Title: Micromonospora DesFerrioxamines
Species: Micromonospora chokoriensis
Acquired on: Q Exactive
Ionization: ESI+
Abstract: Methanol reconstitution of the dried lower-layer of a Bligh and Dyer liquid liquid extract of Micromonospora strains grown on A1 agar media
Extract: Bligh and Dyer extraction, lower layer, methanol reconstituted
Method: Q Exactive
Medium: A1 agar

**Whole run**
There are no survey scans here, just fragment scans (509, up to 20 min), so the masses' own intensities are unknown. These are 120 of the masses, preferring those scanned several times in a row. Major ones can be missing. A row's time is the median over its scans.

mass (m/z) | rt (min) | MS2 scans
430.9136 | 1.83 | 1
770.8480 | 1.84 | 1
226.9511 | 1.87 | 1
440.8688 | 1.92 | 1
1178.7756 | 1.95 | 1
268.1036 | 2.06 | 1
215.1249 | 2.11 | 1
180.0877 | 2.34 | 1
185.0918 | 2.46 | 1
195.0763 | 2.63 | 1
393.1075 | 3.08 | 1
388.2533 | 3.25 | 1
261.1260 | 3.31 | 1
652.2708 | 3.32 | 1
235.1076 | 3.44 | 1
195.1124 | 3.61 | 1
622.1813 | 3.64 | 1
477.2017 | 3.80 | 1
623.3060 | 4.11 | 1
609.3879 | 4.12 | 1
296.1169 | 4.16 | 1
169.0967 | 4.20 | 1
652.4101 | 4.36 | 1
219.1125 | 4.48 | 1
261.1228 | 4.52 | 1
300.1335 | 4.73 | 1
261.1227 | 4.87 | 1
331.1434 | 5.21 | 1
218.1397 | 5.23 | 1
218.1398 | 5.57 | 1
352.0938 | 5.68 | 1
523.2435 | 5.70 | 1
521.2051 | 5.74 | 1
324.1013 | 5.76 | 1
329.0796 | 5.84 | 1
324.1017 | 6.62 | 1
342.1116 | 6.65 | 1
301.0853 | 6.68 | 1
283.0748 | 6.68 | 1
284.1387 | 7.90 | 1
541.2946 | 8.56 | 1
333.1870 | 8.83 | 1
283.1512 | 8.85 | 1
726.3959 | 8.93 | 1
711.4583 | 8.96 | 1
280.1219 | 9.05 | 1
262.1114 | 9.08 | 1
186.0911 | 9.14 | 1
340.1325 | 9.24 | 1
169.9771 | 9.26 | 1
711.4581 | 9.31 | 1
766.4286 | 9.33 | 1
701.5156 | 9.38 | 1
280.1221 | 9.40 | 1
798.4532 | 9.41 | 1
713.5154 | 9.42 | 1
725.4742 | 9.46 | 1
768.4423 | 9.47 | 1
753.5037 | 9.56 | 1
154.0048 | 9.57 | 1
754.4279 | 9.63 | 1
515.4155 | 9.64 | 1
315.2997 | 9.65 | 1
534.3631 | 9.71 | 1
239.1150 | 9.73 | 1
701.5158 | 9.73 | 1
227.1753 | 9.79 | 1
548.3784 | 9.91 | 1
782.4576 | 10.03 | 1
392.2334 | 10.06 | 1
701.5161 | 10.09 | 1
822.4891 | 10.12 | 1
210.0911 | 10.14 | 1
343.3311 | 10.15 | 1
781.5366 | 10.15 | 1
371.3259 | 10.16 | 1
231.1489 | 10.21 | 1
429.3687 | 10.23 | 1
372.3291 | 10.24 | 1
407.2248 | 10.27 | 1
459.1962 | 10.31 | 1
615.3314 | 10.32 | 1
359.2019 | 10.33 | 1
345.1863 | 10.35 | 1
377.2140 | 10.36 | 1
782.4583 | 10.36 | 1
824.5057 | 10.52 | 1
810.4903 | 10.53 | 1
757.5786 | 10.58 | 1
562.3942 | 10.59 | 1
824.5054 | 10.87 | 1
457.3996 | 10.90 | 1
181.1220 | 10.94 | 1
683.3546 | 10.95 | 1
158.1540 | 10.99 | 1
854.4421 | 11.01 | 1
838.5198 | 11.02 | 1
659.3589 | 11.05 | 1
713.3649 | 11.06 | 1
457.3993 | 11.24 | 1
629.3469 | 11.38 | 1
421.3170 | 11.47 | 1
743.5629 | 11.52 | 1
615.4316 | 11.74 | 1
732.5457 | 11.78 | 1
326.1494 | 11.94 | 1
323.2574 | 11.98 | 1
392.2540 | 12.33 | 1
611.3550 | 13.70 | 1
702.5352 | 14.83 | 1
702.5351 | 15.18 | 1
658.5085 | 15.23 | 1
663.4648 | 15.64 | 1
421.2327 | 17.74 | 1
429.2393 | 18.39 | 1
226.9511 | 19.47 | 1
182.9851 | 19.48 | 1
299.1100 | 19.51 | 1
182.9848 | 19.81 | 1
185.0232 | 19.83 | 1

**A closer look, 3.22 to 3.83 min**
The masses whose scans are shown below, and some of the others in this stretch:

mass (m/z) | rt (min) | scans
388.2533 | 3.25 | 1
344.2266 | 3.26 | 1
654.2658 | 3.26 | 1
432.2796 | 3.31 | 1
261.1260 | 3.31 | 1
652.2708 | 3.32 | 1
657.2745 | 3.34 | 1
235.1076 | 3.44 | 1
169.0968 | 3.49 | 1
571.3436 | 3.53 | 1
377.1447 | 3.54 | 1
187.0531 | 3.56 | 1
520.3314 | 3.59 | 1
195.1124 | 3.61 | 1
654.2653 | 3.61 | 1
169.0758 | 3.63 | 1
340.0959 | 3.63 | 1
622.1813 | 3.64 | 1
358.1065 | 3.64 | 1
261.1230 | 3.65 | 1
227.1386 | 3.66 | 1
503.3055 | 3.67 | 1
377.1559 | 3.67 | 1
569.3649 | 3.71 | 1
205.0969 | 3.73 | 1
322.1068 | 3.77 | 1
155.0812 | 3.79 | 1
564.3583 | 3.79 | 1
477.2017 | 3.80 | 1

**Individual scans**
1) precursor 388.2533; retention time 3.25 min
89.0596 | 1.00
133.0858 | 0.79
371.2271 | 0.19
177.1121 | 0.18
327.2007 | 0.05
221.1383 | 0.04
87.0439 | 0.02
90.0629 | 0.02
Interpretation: [M+NH4]+ of C16H34O9: Octaethylene glycol, OCCOCCOCCOCCOCCOCCOCCOCCO. Class: Organooxygen compounds.
Possible structures for C16H34O9 [M+NH4]+ (probability):
Octaethylene glycol, OCCOCCOCCOCCOCCOCCOCCOCCO (0.90)
other (0.10)
Peak assignments:
m/z 371.2271 C16H35O9+ loss of NH3
m/z 327.2007 C14H31O8+ (*OCCOCCOCCOCCOCCOCCOCCO)
m/z 177.1121 C8H17O4+ (*CCOCCOCCOCCO)
m/z 133.0858 C6H13O3+ (*CCOCCOCCO)
m/z 89.0596 C4H9O2+ (*CCOCCO)

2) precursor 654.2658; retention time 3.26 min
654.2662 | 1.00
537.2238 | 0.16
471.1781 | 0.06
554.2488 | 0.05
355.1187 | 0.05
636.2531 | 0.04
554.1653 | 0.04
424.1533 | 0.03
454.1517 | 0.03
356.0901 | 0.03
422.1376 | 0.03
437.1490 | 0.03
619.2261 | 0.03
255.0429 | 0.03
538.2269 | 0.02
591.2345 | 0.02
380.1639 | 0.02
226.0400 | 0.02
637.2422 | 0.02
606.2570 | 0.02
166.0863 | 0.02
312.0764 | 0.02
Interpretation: Formula C32H34F3N7O5 ([M+H]+), rings plus double bonds: 18. No structure assigned.
Peak assignments:
m/z 654.2662 precursor
m/z 636.2531 C32H33F3N7O4+ loss of H2O
m/z 619.2261 C32H30F3N6O4+ loss of H2O + NH3
m/z 591.2345 C31H30F3N6O3+ loss of CH5NO2
m/z 554.1653 C27H23F3N5O5+
m/z 437.1490 C27H21N2O4+
m/z 312.0764 C19H10N3O2+
m/z 166.0863 C9H12NO2+

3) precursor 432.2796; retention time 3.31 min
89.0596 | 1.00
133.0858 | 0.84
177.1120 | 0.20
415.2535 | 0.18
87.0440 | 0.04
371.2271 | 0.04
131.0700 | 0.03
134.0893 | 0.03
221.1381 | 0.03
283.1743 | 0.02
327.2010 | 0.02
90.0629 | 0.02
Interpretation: Likely Nonaethylene glycol, OCCOCCOCCOCCOCCOCCOCCOCCOCCO (C18H38O10, [M+NH4]+). Class: Organooxygen compounds.
Possible structures for C18H38O10 [M+NH4]+ (probability):
Nonaethylene glycol, OCCOCCOCCOCCOCCOCCOCCOCCOCCO (0.88)
other (0.12)
Peak assignments:
m/z 415.2535 C18H39O10+ loss of NH3
m/z 371.2271 C16H35O9+ (*OCCOCCOCCOCCOCCOCCOCCOCCO)
m/z 177.1120 C8H17O4+ (*CCOCCOCCOCCO)
m/z 133.0858 C6H13O3+ (*CCOCCOCCO)
m/z 89.0596 C4H9O2+ (*CCOCCO)
m/z 87.0440 C4H7O2+

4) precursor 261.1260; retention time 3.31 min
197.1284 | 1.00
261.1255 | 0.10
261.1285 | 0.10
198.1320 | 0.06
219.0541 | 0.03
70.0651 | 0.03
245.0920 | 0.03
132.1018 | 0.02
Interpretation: C11H21N2O3S+; most likely C11H20N2O3S as [M+H]+. No structure assigned. Class: Carboxylic acids and derivatives.
Peak assignments:
m/z 261.1285 precursor
m/z 261.1255 precursor
m/z 197.1284 C10H17N2O2+ loss of CH4OS

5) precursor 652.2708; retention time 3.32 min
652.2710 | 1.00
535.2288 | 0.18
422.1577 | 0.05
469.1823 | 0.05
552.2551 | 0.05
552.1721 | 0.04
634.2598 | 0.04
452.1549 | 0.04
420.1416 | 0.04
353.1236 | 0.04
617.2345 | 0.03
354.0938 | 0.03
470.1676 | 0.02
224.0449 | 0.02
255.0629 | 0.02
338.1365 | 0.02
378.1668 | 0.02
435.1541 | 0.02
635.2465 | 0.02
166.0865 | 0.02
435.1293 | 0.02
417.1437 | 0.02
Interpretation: Losses from the precursor: NH3 to 635.2465, H2O to 634.2598, H2O + NH3 to 617.2345. Ranked ion formulas (unconfirmed): C30H42N3O13+, score 0.55; C31H46N3O8S2+, score 0.08. Top candidate: [M+H]+ of C30H41N3O13. Assuming C30H42N3O13+: assigned ions: 635.2465 C30H39N2O13+, 634.2598 C30H40N3O12+, 617.2345 C30H37N2O12+, 552.2551 C26H38N3O10+, 552.1721 C25H30NO13+, 535.2288 C26H35N2O10+, 469.1823 C21H29N2O10+, 452.1549 C21H26NO10+, 435.1293 C21H23O10+, 378.1668 C18H24N3O6+, 354.0938 C14H16N3O8+, 353.1236 C17H21O8+, 166.0865 C9H12NO2+. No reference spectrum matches.

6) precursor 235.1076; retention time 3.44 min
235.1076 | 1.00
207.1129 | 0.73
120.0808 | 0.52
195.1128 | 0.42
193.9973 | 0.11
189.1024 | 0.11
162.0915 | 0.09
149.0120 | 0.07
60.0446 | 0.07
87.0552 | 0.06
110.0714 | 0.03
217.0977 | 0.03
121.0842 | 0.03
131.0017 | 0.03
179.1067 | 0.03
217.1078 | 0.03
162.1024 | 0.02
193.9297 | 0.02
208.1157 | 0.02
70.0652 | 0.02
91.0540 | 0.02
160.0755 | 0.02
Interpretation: The ion is C12H15N2O3+. Class: Carboxylic acids and derivatives. This scan alone may not settle the call.
Possible structures (probability):
CYCLO(-PHE-SER), O=C1NC(Cc2ccccc2)C(=O)NC1CO as [M+H]+ (0.34)
Ser-phe, NC(CO)C(=O)NC(Cc1ccccc1)C(=O)O as [M+H-H2O]+ (0.05)
other (0.61)
Peak assignments:
m/z 235.1076 precursor
m/z 217.0977 C12H13N2O2+ loss of H2O
m/z 207.1129 C11H15N2O2+ loss of CO
m/z 189.1024 C11H13N2O+ loss of CH2O2
m/z 162.0915 C10H12NO+ loss of C2H3NO2
m/z 120.0808 C8H10N+
m/z 87.0552 C3H7N2O+
m/z 60.0446 C2H6NO+

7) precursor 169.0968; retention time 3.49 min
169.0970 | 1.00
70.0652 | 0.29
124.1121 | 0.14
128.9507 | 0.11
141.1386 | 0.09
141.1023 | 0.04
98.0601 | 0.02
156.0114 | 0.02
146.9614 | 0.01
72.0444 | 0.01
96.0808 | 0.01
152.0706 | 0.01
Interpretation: Likely Cyclo(-Ala-Pro), CC1N=C(O)C2CCCN2C1=O (C8H12N2O2, [M+H]+).

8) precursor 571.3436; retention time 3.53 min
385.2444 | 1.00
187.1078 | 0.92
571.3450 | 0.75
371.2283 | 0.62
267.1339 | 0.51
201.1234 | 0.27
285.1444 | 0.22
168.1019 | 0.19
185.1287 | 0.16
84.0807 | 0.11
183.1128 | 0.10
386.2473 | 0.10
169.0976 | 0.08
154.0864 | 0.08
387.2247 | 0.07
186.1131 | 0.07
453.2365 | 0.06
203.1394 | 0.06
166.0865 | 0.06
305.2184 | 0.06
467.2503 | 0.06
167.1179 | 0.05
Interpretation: C26H47N6O8+; most likely C26H46N6O8 as [M+H]+. No structure assigned. Class: Macrolactams.
Peak assignments:
m/z 571.3450 precursor
m/z 467.2503 C22H35N4O7+
m/z 387.2247 C17H31N4O6+
m/z 385.2444 C18H33N4O5+
m/z 371.2283 C17H31N4O5+
m/z 305.2184 C13H29N4O4+
m/z 285.1444 C13H21N2O5+
m/z 267.1339 C13H19N2O4+
m/z 203.1394 C9H19N2O3+
m/z 201.1234 C9H17N2O3+
m/z 187.1078 C8H15N2O3+
m/z 186.1131 C9H16NO3+
m/z 185.1287 C9H17N2O2+
m/z 183.1128 C9H15N2O2+
m/z 169.0976 C8H13N2O2+
m/z 168.1019 C9H14NO2+
m/z 167.1179 C9H15N2O+
m/z 166.0865 C9H12NO2+
m/z 154.0864 C8H12NO2+
m/z 84.0807 C5H10N+

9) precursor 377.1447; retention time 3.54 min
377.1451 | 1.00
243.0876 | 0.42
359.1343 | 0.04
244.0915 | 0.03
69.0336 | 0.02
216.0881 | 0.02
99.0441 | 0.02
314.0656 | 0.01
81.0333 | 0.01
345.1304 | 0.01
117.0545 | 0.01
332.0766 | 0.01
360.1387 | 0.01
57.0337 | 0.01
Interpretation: Riboflavin, C17H20N4O6, [M+H]+, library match (level 2). SMILES Cc1cc2nc3c(=O)[nH]c(=O)nc-3n(CC(O)C(O)C(O)CO)c2cc1C. Class: Pteridines and derivatives.
Peak assignments:
m/z 377.1451 precursor
m/z 359.1343 C17H19N4O5+ loss of H2O
m/z 243.0876 C12H11N4O2+ (*n1c2nc(=O)[nH]c(=O)c-2nc2cc(C)c(C)cc21)
m/z 117.0545 C5H9O3+
m/z 99.0441 C5H7O2+
m/z 81.0333 C5H5O+
m/z 69.0336 C4H5O+
m/z 57.0337 C3H5O+

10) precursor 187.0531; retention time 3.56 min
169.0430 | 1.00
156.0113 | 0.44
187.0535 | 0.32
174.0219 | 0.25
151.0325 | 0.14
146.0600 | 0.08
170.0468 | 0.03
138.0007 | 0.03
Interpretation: C7H11N2O2S+; most likely C7H10N2O2S as [M+H]+. No structure assigned. Class: Azoles.
Possible structures for C7H10N2O2S [M+H]+ (probability):
2-(1-hydroxyethyl)-N-methyl-1,3-thiazole-4-carboxamide, CNC(=O)c1csc(C(C)O)n1 (0.47)
other (0.53)
Peak assignments:
m/z 187.0535 precursor
m/z 169.0430 C7H9N2OS+ loss of H2O
m/z 156.0113 C6H6NO2S+ loss of CH5N
m/z 151.0325 C7H7N2S+ loss of 2 H2O

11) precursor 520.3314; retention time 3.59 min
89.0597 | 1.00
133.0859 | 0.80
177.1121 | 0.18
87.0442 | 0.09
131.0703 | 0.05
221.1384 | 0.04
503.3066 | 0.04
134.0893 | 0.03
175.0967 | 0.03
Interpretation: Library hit: undecaethylene glycol; C22H46O12; [M+NH4]+; OCCOCCOCCOCCOCCOCCOCCOCCOCCOCCOCCO. Compound class: Organic oxygen compounds > Organooxygen compounds.
Peak assignments:
m/z 503.3066 C22H47O12+ loss of NH3
m/z 221.1384 C10H21O5+ (*CCOCCOCCOCCOCCO)
m/z 177.1121 C8H17O4+ (*CCOCCOCCOCCO)
m/z 175.0967 C8H15O4+
m/z 133.0859 C6H13O3+ (*CCOCCOCCO)
m/z 131.0703 C6H11O3+
m/z 89.0597 C4H9O2+ (*CCOCCO)
m/z 87.0442 C4H7O2+

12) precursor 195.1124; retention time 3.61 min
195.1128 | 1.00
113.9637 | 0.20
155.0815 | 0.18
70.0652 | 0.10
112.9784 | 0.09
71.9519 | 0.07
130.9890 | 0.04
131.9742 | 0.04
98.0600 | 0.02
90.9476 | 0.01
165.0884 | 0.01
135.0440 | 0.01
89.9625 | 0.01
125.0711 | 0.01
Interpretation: C10H15N2O2+; most likely C10H14N2O2 as [M+H]+. No structure assigned.

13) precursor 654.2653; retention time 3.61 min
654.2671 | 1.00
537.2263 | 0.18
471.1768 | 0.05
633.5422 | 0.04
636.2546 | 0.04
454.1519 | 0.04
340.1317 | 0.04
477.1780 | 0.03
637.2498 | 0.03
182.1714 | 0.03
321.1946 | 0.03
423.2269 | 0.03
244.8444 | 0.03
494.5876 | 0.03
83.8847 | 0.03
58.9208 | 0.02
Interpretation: Losses from the precursor: H2O to 636.2546. Ranked ion formulas (unconfirmed): C33H40N3O11+, score 0.23. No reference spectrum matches.

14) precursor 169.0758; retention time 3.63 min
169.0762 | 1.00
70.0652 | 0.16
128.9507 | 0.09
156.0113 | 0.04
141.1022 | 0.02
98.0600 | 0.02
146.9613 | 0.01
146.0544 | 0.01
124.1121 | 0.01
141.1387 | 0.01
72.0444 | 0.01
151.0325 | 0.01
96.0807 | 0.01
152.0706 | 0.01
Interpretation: The ion is C11H9N2+.

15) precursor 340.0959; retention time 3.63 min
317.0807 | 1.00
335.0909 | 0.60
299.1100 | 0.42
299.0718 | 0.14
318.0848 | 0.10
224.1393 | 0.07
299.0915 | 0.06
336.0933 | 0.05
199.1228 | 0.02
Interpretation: Best ion formula, uncertain: C17H15ClN5O+. Another ion of the same compound would help confirm this. Much of the strong signal is not assigned to this ion.

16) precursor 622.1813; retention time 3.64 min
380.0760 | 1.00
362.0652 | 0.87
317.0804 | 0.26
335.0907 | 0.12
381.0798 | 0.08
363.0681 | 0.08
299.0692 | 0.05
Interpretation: Ranked ion formulas (unconfirmed): C34H28N3O9+, score 0.17. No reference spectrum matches.

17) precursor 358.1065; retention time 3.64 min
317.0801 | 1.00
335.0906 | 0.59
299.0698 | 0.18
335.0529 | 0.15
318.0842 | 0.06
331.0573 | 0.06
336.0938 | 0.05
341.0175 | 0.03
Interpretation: Best ion formula, uncertain: C17H17ClN5O2+.
Peak assignments:
m/z 317.0801 C15H14ClN4O2+ loss of C2H3N
m/z 299.0698 C15H12ClN4O+ loss of C2H5NO

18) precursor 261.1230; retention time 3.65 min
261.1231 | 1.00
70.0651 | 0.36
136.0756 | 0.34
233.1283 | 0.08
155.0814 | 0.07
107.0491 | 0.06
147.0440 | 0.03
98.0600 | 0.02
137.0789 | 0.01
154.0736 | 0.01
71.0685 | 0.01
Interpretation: [M+H]+ of cyclo(tyrosyl-prolyl) (C14H16N2O3); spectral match. O=C1C(Cc2ccc(O)cc2)N=C(O)C2CCCN12. Compound class: Carboxylic acids and derivatives.
Peak assignments:
m/z 261.1231 precursor
m/z 233.1283 C13H17N2O2+ loss of CO
m/z 155.0814 C7H11N2O2+ (*C1N=C(O)C2CCCN2C1=O)
m/z 147.0440 C9H7O2+
m/z 136.0756 C8H10NO+ tyrosine immonium
m/z 107.0491 C7H7O+ hydroxybenzyl
m/z 98.0600 C5H8NO+
m/z 70.0651 C4H8N+ pyrrolinium (proline/pyrrolidine immonium)

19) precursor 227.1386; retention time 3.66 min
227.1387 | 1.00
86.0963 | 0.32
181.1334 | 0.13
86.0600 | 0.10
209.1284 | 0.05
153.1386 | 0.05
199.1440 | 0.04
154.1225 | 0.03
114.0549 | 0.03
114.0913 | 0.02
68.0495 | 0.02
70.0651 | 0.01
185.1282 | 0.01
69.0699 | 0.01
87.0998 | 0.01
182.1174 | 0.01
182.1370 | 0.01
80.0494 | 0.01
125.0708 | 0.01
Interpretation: C11H19N2O3+; most likely C11H18N2O3 as [M+H]+. No structure assigned. Class: Carboxylic acids and derivatives.
Possible structures for C11H18N2O3 [M+H]+ (probability):
CC(C)CC1NC(=O)C2C(O)CCN2C1=O (0.27)
cyclo(L-Leu-L-4-Hyp), CC(C)CC1NC(=O)C2CC(O)CN2C1=O (0.12)
cyclo(2-Hydroxy-Pro-Leu), CC(C)CC1NC(=O)C2(O)CCCN2C1=O (0.09)
CCC(C)C1NC(=O)C2C(O)CCN2C1=O (0.06)
CC(C)CC1N=C(O)C2CCC(O)N2C1=O (0.06)
other (0.40)
Peak assignments:
m/z 227.1387 precursor
m/z 209.1284 C11H17N2O2+ loss of H2O
m/z 199.1440 C10H19N2O2+ loss of CO
m/z 181.1334 C10H17N2O+ loss of CH2O2
m/z 154.1225 C9H16NO+ loss of C2H3NO2
m/z 153.1386 C9H17N2+ loss of C2H2O3
m/z 114.0913 C6H12NO+
m/z 114.0549 C5H8NO2+
m/z 86.0963 C5H12N+
m/z 86.0600 C4H8NO+
m/z 70.0651 C4H8N+
m/z 68.0495 C4H6N+

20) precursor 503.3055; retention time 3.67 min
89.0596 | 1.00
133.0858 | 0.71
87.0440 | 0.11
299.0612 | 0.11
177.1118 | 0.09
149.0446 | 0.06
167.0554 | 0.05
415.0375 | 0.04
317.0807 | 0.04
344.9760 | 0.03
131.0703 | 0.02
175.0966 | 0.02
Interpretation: Appears at about the same time as scan 11, and the two masses fit one molecule, C22H46O12, as [M+NH4]+ there and [M+H]+ here. Neutral formula C22H46O12 ([M+H]+); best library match undecaethylene glycol, SMILES OCCOCCOCCOCCOCCOCCOCCOCCOCCOCCOCCO. Class: Organic oxygen compounds > Organooxygen compounds.
Peak assignments:
m/z 177.1118 C8H17O4+ (*CCOCCOCCOCCO)
m/z 175.0966 C8H15O4+
m/z 133.0858 C6H13O3+ (*CCOCCOCCO)
m/z 131.0703 C6H11O3+
m/z 89.0596 C4H9O2+ (*CCOCCO)
m/z 87.0440 C4H7O2+

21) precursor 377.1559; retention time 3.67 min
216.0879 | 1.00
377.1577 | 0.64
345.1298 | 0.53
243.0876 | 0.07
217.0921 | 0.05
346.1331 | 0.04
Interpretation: Losses from the precursor: CH4O to 345.1298. Ranked ion formulas (unconfirmed): C16H29N2O4S2+, score 0.14. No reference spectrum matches.

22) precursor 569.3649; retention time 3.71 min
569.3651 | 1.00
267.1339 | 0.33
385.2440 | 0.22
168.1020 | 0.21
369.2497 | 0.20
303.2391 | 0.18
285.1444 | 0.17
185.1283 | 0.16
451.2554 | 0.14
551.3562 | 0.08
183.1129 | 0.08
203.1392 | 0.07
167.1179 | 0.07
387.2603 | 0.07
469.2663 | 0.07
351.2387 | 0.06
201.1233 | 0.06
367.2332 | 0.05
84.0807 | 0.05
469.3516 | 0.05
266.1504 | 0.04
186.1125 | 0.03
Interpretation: C27H49N6O7+; most likely C27H48N6O7 as [M+H]+. No structure assigned.
Peak assignments:
m/z 569.3651 precursor
m/z 551.3562 C27H47N6O6+ loss of H2O
m/z 469.3516 C25H47N3O5+•
m/z 469.2663 C22H37N4O7+
m/z 451.2554 C22H35N4O6+
m/z 387.2603 C18H35N4O5+
m/z 385.2440 C18H33N4O5+
m/z 369.2497 C18H33N4O4+
m/z 367.2332 C18H31N4O4+
m/z 303.2391 C14H31N4O3+
m/z 285.1444 C13H21N2O5+
m/z 267.1339 C13H19N2O4+
m/z 266.1504 C13H20N3O3+
m/z 203.1392 C9H19N2O3+
m/z 201.1233 C9H17N2O3+
m/z 186.1125 C9H16NO3+
m/z 185.1283 C9H17N2O2+
m/z 183.1129 C9H15N2O2+
m/z 168.1020 C9H14NO2+
m/z 167.1179 C9H15N2O+
m/z 84.0807 C5H10N+

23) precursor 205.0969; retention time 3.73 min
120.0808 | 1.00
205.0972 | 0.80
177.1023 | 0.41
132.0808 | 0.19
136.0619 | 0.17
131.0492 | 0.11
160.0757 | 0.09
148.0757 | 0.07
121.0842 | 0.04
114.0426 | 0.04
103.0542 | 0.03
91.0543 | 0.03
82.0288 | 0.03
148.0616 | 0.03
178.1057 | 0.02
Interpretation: The ion is C11H13N2O2+. Class: Carboxylic acids and derivatives.
Peak assignments:
m/z 205.0972 precursor
m/z 177.1023 C10H13N2O+ loss of CO
m/z 160.0757 C10H10NO+ loss of CH3NO
m/z 148.0757 C9H10NO+ loss of C2H3NO
m/z 132.0808 C9H10N+ loss of C2H3NO2
m/z 131.0492 C9H7O+ loss of C2H6N2O
m/z 120.0808 C8H10N+ loss of C3H3NO2

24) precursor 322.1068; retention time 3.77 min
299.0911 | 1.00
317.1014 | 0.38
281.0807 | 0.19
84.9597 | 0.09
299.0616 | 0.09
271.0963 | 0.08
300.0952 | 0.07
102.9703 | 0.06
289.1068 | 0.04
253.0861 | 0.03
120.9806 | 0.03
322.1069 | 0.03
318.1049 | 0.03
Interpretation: Reads as metal adduct ion.

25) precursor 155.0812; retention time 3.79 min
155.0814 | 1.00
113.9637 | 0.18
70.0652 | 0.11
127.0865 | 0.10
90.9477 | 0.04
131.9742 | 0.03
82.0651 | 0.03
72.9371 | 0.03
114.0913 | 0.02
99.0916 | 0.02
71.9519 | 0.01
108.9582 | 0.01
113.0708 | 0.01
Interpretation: The ion is C7H11N2O2+.

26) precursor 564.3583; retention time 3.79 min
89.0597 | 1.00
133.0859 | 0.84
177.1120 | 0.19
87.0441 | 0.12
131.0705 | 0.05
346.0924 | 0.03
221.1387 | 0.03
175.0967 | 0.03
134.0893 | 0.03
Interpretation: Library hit: dodecaethylene glycol; C24H50O13; [M+NH4]+; OCCOCCOCCOCCOCCOCCOCCOCCOCCOCCOCCOCCO. Compound class: Organooxygen compounds.
Peak assignments:
m/z 221.1387 C10H21O5+ (*CCOCCOCCOCCOCCO)
m/z 177.1120 C8H17O4+ (*CCOCCOCCOCCO)
m/z 175.0967 C8H15O4+
m/z 133.0859 C6H13O3+ (*CCOCCOCCO)
m/z 131.0705 C6H11O3+
m/z 89.0597 C4H9O2+ (*CCOCCO)
m/z 87.0441 C4H7O2+

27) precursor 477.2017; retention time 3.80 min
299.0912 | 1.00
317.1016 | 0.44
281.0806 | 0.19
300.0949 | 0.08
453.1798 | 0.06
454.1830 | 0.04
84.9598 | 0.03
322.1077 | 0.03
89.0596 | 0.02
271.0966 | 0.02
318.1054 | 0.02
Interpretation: Best ion formula, uncertain: C27H29N2O6+. Another ion of the same compound would help confirm this.
Peak assignments:
m/z 317.1016 C17H17O6+
m/z 299.0912 C17H15O5+
m/z 281.0806 C17H13O4+

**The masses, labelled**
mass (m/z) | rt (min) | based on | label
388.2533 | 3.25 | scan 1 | Octaethylene glycol, C16H34O9 [M+NH4]+, usually a lab contaminant
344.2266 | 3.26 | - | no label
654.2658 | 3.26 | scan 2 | probably C32H34F3N7O5 [M+H]+
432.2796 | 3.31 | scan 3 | likely Nonaethylene glycol, C18H38O10 [M+NH4]+, usually a lab contaminant
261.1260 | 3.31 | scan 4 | probably C11H20N2O3S [M+H]+
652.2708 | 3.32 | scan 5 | no label
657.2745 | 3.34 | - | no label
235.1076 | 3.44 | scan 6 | probably C12H15N2O3+
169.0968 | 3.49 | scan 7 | likely Cyclo(-Ala-Pro), C8H12N2O2 [M+H]+
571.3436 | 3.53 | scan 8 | probably C26H46N6O8 [M+H]+
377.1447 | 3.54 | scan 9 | putatively Riboflavin, C17H20N4O6 [M+H]+
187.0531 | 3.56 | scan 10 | probably C7H10N2O2S [M+H]+
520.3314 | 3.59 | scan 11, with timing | probably [M+NH4]+ of the molecule that gives 503.3055 (putatively undecaethylene glycol), usually a lab contaminant
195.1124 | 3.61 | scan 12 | probably C10H14N2O2 [M+H]+
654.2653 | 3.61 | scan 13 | no label
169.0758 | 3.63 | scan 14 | probably C11H9N2+
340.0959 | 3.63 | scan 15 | tentatively C17H15ClN5O+ (the spectrum may be mixed)
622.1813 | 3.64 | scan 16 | no label
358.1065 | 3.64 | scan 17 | tentatively C17H17ClN5O2+
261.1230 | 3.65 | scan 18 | putatively cyclo(tyrosyl-prolyl), C14H16N2O3 [M+H]+
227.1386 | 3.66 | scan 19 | probably C11H18N2O3 [M+H]+
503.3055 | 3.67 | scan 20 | putatively undecaethylene glycol, C22H46O12 [M+H]+, usually a lab contaminant
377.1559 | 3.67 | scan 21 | no label
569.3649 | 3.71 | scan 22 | probably C27H48N6O7 [M+H]+
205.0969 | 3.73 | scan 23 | C11H13N2O2+
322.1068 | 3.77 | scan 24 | probably a metal adduct ion
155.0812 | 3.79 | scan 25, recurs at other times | probably C7H11N2O2+ (perhaps background, or a peak's tail)
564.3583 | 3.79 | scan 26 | putatively dodecaethylene glycol, C24H50O13 [M+NH4]+, usually a lab contaminant
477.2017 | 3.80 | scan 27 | tentatively C27H29N2O6+

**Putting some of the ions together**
- At 3.67 min, 2 masses probably come from one molecule, putatively undecaethylene glycol (C22H46O12), usually a lab contaminant: 503.3055 [M+H]+ and 520.3314 [M+NH4]+.